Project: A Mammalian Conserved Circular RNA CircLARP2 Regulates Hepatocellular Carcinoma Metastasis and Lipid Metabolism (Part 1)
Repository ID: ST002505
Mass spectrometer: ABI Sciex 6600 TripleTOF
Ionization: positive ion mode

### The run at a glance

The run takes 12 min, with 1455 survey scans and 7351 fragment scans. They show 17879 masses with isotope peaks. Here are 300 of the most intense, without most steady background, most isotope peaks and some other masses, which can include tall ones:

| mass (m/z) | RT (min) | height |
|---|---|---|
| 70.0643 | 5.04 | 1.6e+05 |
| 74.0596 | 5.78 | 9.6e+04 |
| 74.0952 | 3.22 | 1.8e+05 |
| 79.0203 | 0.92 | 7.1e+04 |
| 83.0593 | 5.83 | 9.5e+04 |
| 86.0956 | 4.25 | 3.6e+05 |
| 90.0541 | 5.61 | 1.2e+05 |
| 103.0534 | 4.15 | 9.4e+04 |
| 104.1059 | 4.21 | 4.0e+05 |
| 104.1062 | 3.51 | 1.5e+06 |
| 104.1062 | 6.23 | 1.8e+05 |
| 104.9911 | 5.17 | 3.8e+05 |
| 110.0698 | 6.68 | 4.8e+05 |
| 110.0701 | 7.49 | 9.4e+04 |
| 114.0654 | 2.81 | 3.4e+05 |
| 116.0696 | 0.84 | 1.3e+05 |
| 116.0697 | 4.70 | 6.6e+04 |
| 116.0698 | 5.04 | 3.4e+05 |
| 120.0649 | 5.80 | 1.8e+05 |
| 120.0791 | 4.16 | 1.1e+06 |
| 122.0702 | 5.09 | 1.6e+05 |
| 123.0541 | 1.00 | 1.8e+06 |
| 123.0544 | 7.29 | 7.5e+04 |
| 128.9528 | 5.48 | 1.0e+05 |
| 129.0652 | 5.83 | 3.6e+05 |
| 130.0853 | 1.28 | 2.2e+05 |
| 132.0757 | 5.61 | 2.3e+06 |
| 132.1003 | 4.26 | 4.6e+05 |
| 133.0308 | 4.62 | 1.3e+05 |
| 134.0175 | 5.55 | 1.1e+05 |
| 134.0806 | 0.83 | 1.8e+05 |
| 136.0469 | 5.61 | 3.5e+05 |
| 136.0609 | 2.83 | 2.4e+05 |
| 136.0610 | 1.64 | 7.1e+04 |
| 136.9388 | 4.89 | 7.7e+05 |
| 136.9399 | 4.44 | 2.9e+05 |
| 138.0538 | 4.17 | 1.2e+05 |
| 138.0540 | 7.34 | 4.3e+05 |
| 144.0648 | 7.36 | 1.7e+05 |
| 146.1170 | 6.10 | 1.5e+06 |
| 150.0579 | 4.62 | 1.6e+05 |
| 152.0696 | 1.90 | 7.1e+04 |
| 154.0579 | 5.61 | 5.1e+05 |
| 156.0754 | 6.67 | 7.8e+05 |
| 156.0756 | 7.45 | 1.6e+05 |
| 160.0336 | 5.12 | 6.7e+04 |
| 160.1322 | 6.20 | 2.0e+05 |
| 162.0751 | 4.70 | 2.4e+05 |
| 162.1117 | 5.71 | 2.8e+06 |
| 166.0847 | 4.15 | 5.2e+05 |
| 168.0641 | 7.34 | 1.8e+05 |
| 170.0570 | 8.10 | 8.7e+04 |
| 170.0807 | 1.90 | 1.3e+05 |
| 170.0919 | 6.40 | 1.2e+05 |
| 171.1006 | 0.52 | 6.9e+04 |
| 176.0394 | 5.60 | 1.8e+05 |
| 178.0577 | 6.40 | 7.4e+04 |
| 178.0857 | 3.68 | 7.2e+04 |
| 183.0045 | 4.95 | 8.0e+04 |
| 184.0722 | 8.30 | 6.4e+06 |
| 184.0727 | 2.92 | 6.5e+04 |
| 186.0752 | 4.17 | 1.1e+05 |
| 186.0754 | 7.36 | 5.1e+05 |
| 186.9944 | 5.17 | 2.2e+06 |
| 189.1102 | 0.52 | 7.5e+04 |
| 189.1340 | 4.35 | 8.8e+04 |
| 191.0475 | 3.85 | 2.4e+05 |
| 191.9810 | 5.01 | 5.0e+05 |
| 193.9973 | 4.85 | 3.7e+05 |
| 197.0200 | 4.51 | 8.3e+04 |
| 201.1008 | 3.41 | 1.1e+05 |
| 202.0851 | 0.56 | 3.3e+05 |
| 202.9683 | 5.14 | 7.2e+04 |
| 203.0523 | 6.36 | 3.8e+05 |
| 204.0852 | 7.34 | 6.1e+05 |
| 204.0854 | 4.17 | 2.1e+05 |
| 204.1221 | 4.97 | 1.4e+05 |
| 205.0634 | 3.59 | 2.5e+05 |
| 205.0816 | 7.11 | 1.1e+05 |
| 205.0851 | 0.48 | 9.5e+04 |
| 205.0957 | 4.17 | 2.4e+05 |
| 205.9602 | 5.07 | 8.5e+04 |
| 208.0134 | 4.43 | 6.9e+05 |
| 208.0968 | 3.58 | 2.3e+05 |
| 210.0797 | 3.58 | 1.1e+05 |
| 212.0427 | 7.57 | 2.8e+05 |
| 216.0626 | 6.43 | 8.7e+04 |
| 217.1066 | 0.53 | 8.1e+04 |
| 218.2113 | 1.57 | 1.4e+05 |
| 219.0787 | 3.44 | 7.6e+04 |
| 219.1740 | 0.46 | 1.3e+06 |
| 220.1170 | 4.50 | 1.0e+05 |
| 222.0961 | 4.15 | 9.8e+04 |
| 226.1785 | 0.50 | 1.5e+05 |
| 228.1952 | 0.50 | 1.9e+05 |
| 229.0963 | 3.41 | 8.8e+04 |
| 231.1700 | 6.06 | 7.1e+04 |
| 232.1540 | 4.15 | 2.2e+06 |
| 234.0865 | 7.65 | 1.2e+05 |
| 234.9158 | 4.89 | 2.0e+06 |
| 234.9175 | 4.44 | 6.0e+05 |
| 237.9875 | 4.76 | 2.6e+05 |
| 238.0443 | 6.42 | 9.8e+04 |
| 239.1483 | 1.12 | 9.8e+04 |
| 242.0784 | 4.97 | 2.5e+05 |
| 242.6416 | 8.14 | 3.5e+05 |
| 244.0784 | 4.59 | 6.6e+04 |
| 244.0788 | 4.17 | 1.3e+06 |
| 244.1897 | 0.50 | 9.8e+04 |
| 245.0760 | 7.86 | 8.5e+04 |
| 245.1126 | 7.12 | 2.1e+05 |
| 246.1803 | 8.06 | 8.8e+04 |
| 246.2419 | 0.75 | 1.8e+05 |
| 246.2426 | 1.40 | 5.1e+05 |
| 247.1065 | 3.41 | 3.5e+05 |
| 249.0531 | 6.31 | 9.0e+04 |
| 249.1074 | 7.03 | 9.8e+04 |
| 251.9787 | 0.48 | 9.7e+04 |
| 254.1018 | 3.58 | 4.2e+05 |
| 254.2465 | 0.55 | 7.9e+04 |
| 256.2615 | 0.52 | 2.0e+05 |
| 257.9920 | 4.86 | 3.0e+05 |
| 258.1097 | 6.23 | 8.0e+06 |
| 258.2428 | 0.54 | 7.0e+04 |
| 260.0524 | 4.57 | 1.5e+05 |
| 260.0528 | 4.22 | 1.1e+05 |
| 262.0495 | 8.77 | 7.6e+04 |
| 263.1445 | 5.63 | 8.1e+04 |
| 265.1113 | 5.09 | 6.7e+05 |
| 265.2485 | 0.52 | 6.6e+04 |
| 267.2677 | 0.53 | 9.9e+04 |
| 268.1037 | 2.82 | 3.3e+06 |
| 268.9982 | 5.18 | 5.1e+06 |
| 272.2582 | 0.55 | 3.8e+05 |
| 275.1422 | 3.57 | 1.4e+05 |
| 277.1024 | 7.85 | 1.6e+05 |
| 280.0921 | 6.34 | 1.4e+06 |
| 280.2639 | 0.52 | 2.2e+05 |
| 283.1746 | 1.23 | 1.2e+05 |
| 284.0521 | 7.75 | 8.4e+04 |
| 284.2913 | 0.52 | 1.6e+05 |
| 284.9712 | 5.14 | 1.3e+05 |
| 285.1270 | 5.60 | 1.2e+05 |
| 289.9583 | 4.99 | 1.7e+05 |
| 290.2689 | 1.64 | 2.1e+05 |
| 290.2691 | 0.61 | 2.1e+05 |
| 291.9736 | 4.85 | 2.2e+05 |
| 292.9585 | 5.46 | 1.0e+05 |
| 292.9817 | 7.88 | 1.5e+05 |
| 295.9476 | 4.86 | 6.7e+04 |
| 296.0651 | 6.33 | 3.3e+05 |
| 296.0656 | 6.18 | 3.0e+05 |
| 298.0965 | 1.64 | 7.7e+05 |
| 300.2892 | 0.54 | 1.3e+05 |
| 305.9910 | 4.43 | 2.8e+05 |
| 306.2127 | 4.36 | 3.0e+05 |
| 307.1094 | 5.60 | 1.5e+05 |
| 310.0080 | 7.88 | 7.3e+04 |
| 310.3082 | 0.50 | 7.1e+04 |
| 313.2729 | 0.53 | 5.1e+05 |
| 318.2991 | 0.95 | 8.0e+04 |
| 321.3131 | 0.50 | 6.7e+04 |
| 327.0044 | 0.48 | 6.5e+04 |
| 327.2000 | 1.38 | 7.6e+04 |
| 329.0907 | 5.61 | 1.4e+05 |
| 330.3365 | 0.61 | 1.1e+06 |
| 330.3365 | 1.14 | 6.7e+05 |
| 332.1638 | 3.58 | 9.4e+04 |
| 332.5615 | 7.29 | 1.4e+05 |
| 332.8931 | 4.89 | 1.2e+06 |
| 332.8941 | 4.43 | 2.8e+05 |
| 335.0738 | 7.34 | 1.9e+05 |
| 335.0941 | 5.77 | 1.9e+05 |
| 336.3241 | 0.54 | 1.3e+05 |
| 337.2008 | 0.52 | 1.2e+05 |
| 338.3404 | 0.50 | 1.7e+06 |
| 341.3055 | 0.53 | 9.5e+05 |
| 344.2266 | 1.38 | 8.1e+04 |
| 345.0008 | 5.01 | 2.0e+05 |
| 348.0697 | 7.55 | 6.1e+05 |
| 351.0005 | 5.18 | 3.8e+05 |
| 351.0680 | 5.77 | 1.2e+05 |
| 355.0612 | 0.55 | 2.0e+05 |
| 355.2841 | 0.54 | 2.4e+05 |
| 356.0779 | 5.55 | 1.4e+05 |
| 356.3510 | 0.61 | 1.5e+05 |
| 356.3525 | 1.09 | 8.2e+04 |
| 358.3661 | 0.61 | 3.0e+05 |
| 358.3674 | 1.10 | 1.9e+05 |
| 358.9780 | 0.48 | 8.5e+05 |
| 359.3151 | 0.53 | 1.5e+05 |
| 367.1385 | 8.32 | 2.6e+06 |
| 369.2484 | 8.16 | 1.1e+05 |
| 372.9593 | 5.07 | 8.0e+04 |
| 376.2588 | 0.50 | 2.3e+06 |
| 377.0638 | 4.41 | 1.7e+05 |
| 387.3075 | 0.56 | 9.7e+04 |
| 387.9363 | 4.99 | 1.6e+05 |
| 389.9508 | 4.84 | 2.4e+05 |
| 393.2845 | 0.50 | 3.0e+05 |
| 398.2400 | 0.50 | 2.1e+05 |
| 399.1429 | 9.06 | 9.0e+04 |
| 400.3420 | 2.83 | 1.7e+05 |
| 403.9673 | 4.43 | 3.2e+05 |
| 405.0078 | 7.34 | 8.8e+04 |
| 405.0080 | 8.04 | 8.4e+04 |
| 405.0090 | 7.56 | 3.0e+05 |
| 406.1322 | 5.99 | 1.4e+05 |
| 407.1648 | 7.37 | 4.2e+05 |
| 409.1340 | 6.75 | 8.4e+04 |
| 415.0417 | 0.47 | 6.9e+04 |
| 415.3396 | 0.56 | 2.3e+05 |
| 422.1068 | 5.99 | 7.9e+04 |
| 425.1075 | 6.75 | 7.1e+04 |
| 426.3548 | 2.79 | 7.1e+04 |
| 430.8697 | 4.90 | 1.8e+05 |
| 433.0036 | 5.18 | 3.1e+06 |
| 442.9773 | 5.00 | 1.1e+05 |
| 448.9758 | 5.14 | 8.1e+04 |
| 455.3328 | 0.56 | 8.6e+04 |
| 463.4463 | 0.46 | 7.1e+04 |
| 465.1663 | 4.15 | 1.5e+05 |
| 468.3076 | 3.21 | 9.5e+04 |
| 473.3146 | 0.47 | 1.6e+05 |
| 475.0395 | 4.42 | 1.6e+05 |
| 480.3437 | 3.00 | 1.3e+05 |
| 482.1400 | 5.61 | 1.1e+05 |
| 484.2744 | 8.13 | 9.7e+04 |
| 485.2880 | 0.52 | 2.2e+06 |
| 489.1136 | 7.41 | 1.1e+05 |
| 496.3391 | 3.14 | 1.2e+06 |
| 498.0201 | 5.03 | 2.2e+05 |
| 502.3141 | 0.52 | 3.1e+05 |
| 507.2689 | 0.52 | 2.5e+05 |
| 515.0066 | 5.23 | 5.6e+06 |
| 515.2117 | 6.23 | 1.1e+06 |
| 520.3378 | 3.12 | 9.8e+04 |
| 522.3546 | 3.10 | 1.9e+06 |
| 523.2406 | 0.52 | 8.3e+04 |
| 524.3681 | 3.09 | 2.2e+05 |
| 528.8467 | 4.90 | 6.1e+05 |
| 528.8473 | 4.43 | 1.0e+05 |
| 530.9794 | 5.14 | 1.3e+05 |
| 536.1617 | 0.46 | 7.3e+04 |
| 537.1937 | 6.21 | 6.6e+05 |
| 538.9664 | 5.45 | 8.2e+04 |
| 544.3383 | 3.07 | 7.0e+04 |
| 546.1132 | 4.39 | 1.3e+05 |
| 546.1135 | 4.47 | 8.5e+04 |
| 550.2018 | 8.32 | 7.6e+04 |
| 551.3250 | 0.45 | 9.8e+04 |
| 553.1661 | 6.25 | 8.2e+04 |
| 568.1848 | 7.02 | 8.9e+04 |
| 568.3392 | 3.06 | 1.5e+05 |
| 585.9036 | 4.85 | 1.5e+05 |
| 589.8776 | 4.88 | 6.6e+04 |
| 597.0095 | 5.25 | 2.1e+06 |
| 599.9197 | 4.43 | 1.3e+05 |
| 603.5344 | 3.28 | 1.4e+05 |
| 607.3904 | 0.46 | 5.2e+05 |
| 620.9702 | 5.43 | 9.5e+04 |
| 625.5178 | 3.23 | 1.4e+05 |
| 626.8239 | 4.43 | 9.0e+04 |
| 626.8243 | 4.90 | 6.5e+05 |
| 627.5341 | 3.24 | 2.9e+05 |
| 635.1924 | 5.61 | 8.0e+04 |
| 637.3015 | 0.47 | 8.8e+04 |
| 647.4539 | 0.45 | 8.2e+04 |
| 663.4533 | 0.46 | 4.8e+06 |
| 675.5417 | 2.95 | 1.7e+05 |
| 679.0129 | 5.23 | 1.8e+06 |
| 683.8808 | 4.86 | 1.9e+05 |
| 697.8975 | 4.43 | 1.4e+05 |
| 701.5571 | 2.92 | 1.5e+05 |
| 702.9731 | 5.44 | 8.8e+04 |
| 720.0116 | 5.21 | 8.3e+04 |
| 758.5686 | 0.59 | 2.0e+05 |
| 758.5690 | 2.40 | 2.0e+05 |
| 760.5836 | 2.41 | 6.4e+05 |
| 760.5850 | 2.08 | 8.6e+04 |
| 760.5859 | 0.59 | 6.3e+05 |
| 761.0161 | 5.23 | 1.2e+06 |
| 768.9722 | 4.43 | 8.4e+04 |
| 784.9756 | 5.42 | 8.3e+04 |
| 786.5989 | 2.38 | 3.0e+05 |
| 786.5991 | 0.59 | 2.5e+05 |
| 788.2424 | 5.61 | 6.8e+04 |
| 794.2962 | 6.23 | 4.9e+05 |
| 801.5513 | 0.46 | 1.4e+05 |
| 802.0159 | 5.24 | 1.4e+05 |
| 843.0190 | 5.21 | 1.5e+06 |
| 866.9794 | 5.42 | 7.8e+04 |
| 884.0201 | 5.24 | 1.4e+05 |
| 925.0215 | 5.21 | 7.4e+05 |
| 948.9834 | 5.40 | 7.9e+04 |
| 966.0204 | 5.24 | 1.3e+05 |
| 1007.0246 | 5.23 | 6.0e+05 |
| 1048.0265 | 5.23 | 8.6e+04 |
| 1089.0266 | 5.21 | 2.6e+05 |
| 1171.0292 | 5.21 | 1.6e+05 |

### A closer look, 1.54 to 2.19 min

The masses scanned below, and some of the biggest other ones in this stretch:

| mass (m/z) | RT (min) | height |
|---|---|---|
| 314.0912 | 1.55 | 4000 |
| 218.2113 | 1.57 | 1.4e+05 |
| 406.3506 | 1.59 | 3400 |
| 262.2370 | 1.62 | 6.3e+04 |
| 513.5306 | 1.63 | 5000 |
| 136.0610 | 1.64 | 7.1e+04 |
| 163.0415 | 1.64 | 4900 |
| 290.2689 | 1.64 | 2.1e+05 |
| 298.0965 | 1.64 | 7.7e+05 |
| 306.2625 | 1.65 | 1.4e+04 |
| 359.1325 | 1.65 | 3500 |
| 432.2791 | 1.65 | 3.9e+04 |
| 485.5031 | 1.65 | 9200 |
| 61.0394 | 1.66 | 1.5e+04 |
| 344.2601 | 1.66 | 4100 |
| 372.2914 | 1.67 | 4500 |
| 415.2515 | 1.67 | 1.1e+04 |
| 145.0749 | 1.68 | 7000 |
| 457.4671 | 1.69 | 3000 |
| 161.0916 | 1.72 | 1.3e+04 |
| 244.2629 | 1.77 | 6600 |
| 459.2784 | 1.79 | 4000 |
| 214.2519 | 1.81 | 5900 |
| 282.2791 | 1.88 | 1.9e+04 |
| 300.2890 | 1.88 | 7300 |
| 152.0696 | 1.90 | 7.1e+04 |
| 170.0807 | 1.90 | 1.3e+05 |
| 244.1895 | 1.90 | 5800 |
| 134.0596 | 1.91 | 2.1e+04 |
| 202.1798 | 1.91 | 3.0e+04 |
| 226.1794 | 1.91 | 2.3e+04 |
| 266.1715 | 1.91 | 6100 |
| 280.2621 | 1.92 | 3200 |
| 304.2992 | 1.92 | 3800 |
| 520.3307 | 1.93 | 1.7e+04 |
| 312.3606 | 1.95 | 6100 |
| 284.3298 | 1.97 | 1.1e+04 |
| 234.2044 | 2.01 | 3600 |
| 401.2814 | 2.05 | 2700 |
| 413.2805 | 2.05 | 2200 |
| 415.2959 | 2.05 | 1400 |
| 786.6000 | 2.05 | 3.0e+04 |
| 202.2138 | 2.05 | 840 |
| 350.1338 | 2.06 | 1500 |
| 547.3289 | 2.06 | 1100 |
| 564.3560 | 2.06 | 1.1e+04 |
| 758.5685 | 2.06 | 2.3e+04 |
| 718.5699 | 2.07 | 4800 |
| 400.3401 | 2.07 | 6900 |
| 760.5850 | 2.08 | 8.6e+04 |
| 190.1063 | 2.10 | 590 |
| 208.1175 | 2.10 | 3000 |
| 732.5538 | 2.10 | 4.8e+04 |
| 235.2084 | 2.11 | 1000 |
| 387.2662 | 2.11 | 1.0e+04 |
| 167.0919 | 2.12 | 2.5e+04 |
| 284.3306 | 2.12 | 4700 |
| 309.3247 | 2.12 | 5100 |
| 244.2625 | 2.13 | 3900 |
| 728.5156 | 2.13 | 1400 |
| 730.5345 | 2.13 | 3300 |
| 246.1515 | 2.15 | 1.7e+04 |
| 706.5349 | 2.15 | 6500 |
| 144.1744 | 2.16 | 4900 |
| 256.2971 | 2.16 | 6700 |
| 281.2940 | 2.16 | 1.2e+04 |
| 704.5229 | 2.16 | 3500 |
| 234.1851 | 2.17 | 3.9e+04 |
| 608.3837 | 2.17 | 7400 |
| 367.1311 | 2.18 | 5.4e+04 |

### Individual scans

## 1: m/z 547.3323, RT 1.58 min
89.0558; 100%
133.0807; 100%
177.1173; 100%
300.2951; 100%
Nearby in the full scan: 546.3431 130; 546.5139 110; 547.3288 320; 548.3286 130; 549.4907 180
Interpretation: Ion formula probably C24H51O13+. Much of the strong signal is not assigned to this ion.

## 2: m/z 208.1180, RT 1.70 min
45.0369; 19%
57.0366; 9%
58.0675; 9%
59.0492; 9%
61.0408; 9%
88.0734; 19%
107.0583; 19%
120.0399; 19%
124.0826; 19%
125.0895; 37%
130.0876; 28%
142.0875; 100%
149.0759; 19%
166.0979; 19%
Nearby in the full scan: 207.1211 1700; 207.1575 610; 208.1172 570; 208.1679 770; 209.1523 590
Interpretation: Small ions: 59.0492 C3H7O+. The spectrum may be mixed.

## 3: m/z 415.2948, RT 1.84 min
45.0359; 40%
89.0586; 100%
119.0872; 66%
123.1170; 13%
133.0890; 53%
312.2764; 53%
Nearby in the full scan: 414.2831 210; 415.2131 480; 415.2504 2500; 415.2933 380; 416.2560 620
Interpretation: Small ions: 123.1170 C9H15+, 89.0586 C4H9O2+. Possible markers: 89.0586 (polyethylene glycol unit). The spectrum may be mixed.

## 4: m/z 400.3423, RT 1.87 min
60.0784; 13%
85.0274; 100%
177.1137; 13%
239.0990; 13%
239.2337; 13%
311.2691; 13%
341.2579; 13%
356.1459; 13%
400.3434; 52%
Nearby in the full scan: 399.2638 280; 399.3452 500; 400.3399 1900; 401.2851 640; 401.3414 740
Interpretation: Formula candidates: C23H46NO4+, score 0.36.

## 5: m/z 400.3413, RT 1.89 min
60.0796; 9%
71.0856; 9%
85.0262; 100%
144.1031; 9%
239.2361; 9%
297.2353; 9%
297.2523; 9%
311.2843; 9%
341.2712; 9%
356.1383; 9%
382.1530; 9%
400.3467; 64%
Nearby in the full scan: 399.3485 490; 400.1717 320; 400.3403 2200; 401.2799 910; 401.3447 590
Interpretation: Small ions: 71.0856 C5H11+, 60.0796 C3H10N+.

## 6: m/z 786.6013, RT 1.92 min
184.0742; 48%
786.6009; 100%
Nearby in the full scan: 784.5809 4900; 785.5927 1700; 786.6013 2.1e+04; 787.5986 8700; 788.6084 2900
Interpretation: phosphatidylcholine; PC 36:2; C44H84NO8P; [M+H]+.

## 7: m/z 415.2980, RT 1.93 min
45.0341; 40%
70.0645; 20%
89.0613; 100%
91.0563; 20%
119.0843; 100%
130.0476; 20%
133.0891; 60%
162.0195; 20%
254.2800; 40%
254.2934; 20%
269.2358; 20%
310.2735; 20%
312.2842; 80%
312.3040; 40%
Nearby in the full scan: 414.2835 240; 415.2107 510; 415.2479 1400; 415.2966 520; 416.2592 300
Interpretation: Small ions: 70.0645 C4H8N+, 45.0341 C2H5O+. Possible markers: 70.0645 (proline immonium). The spectrum may be mixed.

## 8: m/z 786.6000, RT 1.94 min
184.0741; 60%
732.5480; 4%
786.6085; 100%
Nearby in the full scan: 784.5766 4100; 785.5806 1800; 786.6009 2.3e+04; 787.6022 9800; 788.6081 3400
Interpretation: Fragments are those of a phosphatidylcholine. Mass fits PC 36:2, C44H84NO8P, as [M+H]+.
Peaks: 732.5480 C40H79NO8P+ (C4H6 lost)

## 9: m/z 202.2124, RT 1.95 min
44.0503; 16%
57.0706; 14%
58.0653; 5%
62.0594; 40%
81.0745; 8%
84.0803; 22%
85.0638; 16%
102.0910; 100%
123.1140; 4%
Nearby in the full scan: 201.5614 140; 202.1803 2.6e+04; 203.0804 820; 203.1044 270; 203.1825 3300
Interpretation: Unknown. The spectrum may be mixed.

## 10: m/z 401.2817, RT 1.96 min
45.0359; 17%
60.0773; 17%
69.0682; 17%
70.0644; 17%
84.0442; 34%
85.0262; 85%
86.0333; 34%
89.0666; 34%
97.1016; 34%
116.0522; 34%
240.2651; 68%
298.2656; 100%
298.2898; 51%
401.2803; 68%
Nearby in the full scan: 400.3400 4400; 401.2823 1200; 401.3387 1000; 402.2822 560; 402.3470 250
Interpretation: Small ions: 97.1016 C7H13+, 84.0442 C4H6NO+, 70.0644 C4H8N+, 69.0682 C5H9+. Possible markers: 84.0442 (glutamate or glutamine fragment), 70.0644 (proline immonium). The spectrum may be mixed.

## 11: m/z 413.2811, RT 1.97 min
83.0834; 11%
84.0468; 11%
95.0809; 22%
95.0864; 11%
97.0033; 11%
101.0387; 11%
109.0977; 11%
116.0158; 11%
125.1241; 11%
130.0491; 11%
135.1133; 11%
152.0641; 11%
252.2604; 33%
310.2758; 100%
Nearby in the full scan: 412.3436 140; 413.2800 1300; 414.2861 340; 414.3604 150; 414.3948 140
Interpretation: Small ions: 101.0387 C8H5+, 95.0864 C7H11+.

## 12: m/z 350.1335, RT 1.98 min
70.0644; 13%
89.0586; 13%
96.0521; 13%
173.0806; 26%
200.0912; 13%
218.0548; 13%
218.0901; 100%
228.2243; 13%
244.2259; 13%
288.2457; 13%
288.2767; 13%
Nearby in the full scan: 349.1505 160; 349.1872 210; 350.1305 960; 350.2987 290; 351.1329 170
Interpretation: Neutral losses: C5H8O4 to 218.0901. Small ions: 89.0586 C4H9O2+, 70.0644 C4H8N+. Formula candidates: C16H20N3O6+, score 0.27.

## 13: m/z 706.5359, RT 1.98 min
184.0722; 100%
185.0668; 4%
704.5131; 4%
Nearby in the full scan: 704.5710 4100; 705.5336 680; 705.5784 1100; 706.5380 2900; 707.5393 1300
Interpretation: [M+H]+ of PC 30:0, C38H76NO8P. Confidence 0.95.
Peaks: 184.0722 C5H15NO4P+

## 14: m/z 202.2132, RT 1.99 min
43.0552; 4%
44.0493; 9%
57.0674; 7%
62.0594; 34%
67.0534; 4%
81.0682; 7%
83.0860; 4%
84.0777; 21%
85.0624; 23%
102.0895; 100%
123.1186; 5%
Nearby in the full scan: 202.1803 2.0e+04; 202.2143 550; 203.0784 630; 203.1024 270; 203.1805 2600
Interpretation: No confident match or formula. The spectrum may be mixed.

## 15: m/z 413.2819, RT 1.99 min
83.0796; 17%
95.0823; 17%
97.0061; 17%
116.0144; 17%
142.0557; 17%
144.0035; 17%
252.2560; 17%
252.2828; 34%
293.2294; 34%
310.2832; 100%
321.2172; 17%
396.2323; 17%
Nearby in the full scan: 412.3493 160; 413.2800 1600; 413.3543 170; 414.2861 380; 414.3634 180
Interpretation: Formula candidates: C22H41N2O3S+, score 0.09.

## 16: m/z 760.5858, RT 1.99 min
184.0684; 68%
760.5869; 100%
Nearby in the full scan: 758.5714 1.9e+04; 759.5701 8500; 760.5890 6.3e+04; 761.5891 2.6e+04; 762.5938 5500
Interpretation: Composition C42H83NO8P+; not identified further.

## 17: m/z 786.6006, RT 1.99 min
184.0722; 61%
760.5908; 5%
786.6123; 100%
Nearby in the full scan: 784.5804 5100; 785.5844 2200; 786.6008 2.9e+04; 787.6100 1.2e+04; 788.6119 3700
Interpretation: Level 3: PC 36:2 | C44H84NO8P | [M+H]+.
Peaks: 184.0722 C5H15NO4P+

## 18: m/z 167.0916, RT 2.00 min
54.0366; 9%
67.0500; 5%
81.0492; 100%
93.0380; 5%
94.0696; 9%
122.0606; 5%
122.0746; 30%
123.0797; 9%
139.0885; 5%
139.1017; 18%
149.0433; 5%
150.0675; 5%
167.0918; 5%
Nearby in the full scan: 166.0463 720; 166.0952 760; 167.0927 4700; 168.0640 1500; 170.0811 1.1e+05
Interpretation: Composition C7H11N4O+; not identified further. This scan alone may not settle the call. Much of the strong signal is not assigned to this ion.

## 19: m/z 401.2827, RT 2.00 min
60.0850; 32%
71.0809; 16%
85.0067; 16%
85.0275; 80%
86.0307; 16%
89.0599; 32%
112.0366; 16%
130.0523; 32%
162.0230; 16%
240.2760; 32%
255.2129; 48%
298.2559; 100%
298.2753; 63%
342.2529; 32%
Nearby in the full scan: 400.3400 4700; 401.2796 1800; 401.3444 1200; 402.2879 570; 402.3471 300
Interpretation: Small ions: 89.0599 C4H9O2+. Possible markers: 89.0599 (polyethylene glycol unit). Formula candidates: C21H41N2O3S+, score 0.10.

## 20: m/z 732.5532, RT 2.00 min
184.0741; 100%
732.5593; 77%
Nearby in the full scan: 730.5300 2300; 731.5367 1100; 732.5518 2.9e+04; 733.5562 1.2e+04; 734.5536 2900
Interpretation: Ion formula probably C40H79NO8P+. Confidence 0.81.

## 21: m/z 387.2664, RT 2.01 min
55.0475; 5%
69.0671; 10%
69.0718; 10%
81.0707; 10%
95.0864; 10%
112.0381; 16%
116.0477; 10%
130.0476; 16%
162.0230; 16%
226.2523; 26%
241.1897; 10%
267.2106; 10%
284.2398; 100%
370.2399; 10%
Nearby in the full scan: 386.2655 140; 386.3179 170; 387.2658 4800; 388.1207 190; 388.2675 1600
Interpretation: Neutral losses: NH3 to 370.2399. Small ions: 95.0864 C7H11+, 81.0707 C6H9+. Formula candidates: C20H39N2O3S+, score 0.41.

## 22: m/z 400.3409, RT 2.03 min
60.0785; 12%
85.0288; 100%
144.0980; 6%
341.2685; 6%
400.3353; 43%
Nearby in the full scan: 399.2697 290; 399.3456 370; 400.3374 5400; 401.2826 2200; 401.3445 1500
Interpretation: Composition C23H46NO4+; not identified further. Confidence 1.00.
Peaks: 85.0288 C4H5O2+; 341.2685 C20H37O4+ (C3H9N lost)

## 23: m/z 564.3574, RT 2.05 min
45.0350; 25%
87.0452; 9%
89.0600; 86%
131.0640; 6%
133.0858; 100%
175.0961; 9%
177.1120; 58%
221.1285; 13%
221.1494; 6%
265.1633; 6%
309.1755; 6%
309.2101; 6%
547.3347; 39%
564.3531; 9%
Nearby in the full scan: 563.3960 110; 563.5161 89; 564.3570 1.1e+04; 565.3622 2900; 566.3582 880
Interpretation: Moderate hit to dodecaethylene glycol, OCCOCCOCCOCCOCCOCCOCCOCCOCCOCCOCCOCCO; C24H50O13 as [M+NH4]+. The formula is firmer than the structure. (Organooxygen compounds).
Peaks: 87.0452 C4H7O2+; 89.0600 C4H9O2+; 133.0858 C6H13O3+; 175.0961 C8H15O4+; 177.1120 C8H17O4+; 265.1633 C12H25O6+; 547.3347 C24H51O13+ (NH3 lost); 564.3531 C24H54NO13+ precursor

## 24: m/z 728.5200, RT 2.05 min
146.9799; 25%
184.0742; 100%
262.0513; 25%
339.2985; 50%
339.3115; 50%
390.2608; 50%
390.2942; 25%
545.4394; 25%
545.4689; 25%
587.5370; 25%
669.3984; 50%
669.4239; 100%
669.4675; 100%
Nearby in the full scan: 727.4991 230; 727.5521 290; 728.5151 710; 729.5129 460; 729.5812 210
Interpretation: Elutes with scan 13, and the two masses fit one molecule, C38H76NO8P, as [M+H]+ there and [M+Na]+ here. The ion is then C38H76NNaO8P+.
Peaks: 587.5370 C37H72NaO3+

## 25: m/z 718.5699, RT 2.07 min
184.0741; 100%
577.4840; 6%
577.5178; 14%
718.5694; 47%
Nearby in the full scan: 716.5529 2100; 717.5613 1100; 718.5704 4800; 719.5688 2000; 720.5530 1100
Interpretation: ether phosphatidylcholine; PC O-32:1; C40H80NO7P; [M+H]+. Sum composition; the individual chains are not resolved.
Peaks: 577.5178 C37H69O4+; 718.5694 C40H81NO7P+ precursor

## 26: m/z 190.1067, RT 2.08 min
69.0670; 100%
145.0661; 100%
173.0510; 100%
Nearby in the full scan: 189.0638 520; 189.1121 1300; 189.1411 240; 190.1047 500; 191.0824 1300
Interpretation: Ion formula probably C8H16NO4+. Another ion of the same compound would help confirm this. Much of the strong signal is not assigned to this ion.

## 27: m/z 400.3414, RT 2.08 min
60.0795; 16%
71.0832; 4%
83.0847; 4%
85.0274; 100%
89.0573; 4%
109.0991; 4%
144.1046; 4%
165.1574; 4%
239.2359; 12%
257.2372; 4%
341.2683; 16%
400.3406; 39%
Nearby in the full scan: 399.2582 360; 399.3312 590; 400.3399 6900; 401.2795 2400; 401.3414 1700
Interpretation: Composition C23H46NO4+; not identified further. Confidence 1.00. Likely class: Fatty Acyls.
Peaks: 60.0795 C3H10N+; 83.0847 C6H11+; 85.0274 C4H5O2+; 239.2359 C16H31O+; 341.2683 C20H37O4+ (C3H9N lost); 400.3406 C23H46NO4+ precursor

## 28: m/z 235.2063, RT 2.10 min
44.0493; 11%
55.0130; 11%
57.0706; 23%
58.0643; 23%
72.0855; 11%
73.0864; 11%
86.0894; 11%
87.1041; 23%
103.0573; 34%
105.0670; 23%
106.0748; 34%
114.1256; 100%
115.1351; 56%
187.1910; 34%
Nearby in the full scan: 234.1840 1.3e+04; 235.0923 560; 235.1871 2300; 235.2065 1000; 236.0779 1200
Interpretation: Small ions: 57.0706 C4H9+. The spectrum may be mixed.

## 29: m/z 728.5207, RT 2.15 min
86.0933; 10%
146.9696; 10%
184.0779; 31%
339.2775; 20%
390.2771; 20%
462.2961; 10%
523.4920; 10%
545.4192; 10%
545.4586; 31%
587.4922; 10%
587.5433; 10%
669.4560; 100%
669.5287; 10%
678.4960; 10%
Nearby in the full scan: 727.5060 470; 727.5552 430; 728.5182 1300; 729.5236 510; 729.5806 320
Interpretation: Appears at about the same time as scan 13, and together they fit one molecule, C38H76NO8P, as [M+H]+ there and [M+Na]+ here. The ion is then C38H76NNaO8P+.

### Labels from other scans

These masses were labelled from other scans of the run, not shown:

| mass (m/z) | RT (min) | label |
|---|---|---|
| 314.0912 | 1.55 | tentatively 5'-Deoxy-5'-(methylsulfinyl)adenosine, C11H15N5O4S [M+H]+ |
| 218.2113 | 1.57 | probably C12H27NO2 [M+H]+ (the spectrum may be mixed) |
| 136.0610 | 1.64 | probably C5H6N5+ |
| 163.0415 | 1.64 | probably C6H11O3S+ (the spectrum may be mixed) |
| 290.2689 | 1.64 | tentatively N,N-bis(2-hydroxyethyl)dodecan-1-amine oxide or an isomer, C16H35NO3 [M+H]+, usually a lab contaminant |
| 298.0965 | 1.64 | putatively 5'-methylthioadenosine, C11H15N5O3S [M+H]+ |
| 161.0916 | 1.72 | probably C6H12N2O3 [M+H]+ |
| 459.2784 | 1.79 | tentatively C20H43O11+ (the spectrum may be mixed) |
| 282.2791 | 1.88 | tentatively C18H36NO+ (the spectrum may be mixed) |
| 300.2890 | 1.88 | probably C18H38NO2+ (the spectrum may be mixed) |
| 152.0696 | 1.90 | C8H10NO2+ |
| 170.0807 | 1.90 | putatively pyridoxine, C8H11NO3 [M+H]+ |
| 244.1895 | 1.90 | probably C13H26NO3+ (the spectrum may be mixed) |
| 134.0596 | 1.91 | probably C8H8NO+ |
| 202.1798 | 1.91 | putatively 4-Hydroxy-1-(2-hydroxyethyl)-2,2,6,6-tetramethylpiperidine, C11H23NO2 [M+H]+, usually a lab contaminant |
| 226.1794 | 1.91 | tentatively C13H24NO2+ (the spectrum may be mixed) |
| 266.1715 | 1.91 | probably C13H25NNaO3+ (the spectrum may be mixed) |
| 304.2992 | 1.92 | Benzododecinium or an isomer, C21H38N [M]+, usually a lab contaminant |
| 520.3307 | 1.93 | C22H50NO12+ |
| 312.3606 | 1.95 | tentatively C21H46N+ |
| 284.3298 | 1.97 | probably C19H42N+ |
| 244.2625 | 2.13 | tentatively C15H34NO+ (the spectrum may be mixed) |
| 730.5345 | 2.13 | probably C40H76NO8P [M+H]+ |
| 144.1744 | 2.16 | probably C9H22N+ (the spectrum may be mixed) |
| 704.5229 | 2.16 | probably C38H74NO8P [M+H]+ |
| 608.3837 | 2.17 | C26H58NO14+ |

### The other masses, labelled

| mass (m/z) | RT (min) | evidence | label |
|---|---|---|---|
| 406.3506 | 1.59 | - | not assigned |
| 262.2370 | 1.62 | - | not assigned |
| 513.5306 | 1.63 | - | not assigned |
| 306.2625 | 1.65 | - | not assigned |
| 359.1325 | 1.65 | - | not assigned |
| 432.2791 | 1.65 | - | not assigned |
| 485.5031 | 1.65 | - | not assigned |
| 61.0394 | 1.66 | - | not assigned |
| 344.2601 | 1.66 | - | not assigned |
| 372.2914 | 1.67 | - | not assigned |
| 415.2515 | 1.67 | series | likely a PEG-type polymer or detergent, one of a series with steps of C2H4O |
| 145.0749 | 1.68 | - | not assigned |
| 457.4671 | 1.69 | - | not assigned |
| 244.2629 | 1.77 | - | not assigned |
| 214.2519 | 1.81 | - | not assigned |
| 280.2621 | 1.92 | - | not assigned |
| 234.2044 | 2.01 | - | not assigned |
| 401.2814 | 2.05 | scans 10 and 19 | not assigned |
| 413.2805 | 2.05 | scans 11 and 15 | not assigned |
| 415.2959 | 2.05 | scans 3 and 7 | not assigned |
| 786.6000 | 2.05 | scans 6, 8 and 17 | PC 36:2, C44H84NO8P [M+H]+ |
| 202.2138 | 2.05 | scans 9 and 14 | not assigned |
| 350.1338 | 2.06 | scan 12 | not assigned |
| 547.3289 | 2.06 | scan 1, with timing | probably [M+H]+ of the molecule that gives 564.3560 (tentatively dodecaethylene glycol or an isomer), usually a lab contaminant |
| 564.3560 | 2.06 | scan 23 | tentatively dodecaethylene glycol or an isomer, C24H50O13 [M+NH4]+, usually a lab contaminant |
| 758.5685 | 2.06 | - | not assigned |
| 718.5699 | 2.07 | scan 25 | PC O-32:1, C40H80NO7P [M+H]+ |
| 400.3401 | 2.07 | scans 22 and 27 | C23H46NO4+ |
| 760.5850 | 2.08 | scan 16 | probably C42H83NO8P+ |
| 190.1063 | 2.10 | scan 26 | tentatively C8H16NO4+ (the spectrum may be mixed) |
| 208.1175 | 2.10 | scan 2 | not assigned |
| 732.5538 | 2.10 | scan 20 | tentatively C40H79NO8P+ |
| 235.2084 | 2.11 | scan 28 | not assigned |
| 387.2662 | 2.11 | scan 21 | not assigned |
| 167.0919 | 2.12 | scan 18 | probably C7H11N4O+ (the spectrum may be mixed) |
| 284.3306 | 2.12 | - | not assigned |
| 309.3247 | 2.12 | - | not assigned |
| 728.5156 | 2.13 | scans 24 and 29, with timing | probably [M+Na]+ of the molecule that gives 706.5349 (PC 30:0) |
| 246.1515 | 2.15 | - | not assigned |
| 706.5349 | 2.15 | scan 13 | PC 30:0, C38H76NO8P [M+H]+ |
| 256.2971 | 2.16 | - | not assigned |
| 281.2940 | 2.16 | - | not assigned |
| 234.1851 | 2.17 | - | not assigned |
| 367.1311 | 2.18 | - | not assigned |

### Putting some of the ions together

- At 2.06 min, 2 masses probably come from one molecule, tentatively dodecaethylene glycol or an isomer (C24H50O13), usually a lab contaminant: 564.3560 [M+NH4]+ and 547.3289 [M+H]+.
- At 2.15 min, 2 masses probably come from one molecule, PC 30:0 (C38H76NO8P): 706.5349 [M+H]+ and 728.5156 [M+Na]+.